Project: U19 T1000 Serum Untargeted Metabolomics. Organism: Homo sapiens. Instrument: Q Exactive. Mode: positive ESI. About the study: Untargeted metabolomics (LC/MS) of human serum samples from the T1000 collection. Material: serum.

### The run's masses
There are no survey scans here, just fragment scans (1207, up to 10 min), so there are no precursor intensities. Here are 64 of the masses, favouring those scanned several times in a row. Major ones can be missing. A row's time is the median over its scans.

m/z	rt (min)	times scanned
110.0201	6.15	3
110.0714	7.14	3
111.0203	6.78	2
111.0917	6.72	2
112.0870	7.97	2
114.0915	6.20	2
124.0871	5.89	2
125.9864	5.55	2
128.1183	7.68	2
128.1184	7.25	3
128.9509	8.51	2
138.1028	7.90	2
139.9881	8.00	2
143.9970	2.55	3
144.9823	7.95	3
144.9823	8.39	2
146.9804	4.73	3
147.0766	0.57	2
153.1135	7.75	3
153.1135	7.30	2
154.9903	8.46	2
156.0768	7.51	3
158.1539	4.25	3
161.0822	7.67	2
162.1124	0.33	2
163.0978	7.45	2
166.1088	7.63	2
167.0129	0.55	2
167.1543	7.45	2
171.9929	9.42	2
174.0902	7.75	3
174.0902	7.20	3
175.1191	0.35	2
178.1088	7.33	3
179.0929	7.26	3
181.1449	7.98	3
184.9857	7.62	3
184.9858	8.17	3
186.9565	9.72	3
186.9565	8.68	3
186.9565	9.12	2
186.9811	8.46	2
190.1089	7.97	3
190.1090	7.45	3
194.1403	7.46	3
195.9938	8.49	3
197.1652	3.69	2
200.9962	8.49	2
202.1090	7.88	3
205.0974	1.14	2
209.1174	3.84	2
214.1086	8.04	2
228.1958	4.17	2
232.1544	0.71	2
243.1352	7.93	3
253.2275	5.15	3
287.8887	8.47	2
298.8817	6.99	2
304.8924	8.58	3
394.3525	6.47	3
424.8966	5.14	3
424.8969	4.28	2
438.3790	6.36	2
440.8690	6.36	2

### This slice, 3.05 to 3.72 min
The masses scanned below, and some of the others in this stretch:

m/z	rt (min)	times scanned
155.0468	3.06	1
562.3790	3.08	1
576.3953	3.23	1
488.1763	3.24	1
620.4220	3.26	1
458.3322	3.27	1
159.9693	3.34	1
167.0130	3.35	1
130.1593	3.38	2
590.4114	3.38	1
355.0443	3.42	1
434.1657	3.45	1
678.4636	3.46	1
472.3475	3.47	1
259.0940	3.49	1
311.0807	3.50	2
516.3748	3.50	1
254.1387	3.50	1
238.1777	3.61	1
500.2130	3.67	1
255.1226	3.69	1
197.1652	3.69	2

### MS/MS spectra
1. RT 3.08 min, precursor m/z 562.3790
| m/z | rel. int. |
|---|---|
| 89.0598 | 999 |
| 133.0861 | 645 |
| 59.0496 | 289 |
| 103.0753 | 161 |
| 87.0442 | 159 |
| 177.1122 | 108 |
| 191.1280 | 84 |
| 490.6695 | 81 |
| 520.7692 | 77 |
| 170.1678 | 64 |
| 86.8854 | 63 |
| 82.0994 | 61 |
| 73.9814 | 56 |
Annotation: Ion C25H56NO12+, likely [M+NH4]+ of C25H52O12; structure open. Confidence 0.97. Class: Organooxygen compounds.
Structure candidates for C25H52O12 [M+NH4]+, most likely first:
CC(C)OCCOCCOCCOCCOCCOCCOCCOCCOCCOCCOCCO, p=6%
CCOCCOCCOCCOCCOCCOCCOCCOCCOCCOCCOCCOC, p=5%
CC(COCCOCCOCCOCCOCCO)OCC(C)OCC(C)OCCOCCOCCO (in silico), p=4%
something else, p=85%
Fragment ions:
59.0496 C3H7O+
87.0442 C4H7O2+
89.0598 C4H9O2+
103.0753 C5H11O2+
133.0861 C6H13O3+
177.1122 C8H17O4+
191.1280 C9H19O4+

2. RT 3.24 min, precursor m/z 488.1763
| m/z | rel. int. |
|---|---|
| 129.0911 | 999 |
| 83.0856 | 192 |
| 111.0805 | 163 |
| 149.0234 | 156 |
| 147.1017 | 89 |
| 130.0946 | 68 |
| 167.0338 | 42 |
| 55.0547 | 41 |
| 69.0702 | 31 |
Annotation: Level 4: C21H26O12 | [M+NH4]+.
Fragment ions:
55.0547 C4H7+
83.0856 C6H11+
111.0805 C7H11O+
129.0911 C7H13O2+
147.1017 C7H15O3+
149.0234 C8H5O3+
167.0338 C8H7O4+

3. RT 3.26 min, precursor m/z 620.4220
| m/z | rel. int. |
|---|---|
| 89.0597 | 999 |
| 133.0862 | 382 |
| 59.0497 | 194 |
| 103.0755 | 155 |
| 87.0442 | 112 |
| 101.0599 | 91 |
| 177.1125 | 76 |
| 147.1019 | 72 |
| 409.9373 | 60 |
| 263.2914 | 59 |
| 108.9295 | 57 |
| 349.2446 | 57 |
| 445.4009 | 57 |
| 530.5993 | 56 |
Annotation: Ion C28H62NO13+, likely [M+NH4]+ of C28H58O13; structure open. Confidence 0.93. Class: Organooxygen compounds.
Fragment ions:
59.0497 C3H7O+
87.0442 C4H7O2+
89.0597 C4H9O2+
101.0599 C5H9O2+
103.0755 C5H11O2+
133.0862 C6H13O3+
147.1019 C7H15O3+
177.1125 C8H17O4+

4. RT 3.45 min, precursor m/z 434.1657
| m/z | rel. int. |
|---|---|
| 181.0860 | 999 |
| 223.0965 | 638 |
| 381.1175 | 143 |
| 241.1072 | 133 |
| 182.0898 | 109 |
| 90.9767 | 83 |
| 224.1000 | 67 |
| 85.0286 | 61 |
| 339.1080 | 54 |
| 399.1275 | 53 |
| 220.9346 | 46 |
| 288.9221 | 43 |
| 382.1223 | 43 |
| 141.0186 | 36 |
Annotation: Ion C18H28NO11+, likely [M+NH4]+ of C18H24O11; structure open. Confidence 0.99.
Fragment ions:
85.0286 C4H5O2+
181.0860 C10H13O3+
223.0965 C12H15O4+
241.1072 C12H17O5+
339.1080 C16H19O8+
381.1175 C18H21O9+

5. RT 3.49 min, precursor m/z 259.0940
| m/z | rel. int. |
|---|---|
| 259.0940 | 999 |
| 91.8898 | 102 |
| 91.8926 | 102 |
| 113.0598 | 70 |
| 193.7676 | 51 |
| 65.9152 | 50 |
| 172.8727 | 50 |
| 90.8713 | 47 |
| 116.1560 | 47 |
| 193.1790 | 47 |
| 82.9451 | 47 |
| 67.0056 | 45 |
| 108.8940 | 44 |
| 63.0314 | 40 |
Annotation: The ion is C13H16NaO4+. This ion alone may not settle the call.

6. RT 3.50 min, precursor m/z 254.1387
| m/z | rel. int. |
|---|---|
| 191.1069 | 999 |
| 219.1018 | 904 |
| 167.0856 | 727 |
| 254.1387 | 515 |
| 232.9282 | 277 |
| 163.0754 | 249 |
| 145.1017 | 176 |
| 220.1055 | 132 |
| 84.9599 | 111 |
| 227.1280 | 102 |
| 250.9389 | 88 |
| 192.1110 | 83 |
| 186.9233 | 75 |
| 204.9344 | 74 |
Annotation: Likely Ibuprofen carboxy acid, CC(Cc1ccc(C(C)C(=O)O)cc1)C(=O)O (C13H16O4, [M+NH4]+). Confidence 0.87. Class: Phenylpropanoic acids.
Structure candidates for C13H16O4 [M+NH4]+, most likely first:
Ibuprofen carboxy acid, CC(Cc1ccc(C(C)C(=O)O)cc1)C(=O)O, p=87%
something else, p=13%
Fragment ions:
145.1017 C11H13+
163.0754 C10H11O2+
191.1069 C12H15O2+
219.1018 C13H15O3+
227.1280 C12H19O4+
254.1387 C13H20NO4+ (precursor)

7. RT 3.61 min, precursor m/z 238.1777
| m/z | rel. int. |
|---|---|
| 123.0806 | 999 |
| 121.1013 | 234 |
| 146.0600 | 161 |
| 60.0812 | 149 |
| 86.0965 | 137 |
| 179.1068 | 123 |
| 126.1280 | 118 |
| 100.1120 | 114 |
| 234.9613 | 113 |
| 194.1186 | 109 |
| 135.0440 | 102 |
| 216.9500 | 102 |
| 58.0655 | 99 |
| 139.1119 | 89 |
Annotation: The ion is C12H25NNaO2+. This ion alone may not settle the call. Confidence 0.98.
Fragment ions:
58.0655 C3H8N+
60.0812 C3H10N+
86.0965 C5H12N+
100.1120 C6H14N+
121.1013 C9H13+
123.0806 C8H11O+
126.1280 C8H16N+
139.1119 C9H15O+

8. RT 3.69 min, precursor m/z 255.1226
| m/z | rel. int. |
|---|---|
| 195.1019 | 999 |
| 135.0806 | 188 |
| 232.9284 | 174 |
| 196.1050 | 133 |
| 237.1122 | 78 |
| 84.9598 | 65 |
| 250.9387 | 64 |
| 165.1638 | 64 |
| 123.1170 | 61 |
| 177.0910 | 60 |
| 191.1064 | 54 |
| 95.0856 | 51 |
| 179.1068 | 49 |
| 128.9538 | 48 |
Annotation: Ion C13H19O5+, likely [M+H]+ of C13H18O5; structure open. Confidence 0.93.
Structure candidates for C13H18O5 [M+H]+, most likely first:
3,4-dimethyl-5-carboxyethyl-2-furanbutanoic acid, Cc1c(CCCC(=O)O)oc(CCC(=O)O)c1C, p=49%
4-methyl-5-carboxyethyl-2-furanpentanoic acid, Cc1cc(CCCCC(=O)O)oc1CCC(=O)O, p=11%
something else, p=40%
Fragment ions:
95.0856 C7H11+
123.1170 C9H15+
135.0806 C9H11O+
177.0910 C11H13O2+
179.1068 C11H15O2+
191.1064 C12H15O2+
195.1019 C11H15O3+
237.1122 C13H17O4+

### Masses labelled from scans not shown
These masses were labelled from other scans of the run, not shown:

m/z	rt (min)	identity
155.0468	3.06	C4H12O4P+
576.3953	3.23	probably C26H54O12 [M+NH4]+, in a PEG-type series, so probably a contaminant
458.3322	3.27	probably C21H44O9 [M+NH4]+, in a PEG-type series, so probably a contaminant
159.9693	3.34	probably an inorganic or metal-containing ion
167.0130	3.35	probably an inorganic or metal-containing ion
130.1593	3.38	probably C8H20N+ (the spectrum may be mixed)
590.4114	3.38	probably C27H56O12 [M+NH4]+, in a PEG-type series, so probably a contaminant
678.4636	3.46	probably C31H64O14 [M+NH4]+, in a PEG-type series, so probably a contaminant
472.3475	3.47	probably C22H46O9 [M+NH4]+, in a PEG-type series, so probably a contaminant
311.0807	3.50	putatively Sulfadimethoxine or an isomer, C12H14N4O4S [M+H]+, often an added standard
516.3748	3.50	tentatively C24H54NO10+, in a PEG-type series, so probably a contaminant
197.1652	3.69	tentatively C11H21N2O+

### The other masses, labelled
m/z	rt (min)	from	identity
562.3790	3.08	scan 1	probably C25H52O12 [M+NH4]+
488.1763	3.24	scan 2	probably C21H26O12 [M+NH4]+
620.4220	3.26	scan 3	probably C28H58O13 [M+NH4]+, in a PEG-type series, so probably a contaminant
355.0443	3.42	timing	probably [M+2Na-H]+ of the molecule that gives 311.0807 (putatively Sulfadimethoxine or an isomer), often an added standard
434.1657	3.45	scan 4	probably C18H24O11 [M+NH4]+
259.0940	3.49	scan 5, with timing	probably [M+Na]+ of the molecule that gives 254.1387 (likely Ibuprofen carboxy acid)
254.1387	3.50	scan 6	likely Ibuprofen carboxy acid, C13H16O4 [M+NH4]+
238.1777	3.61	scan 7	probably C12H25NNaO2+
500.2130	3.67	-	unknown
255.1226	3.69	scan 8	probably C13H18O5 [M+H]+

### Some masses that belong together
- At 3.50 min, 2 masses probably come from one molecule, putatively Sulfadimethoxine or an isomer (C12H14N4O4S), often an added standard: 311.0807 [M+H]+ and 355.0443 [M+2Na-H]+.
- At 3.50 min, 2 masses probably come from one molecule, likely Ibuprofen carboxy acid (C13H16O4): 254.1387 [M+NH4]+ and 259.0940 [M+Na]+.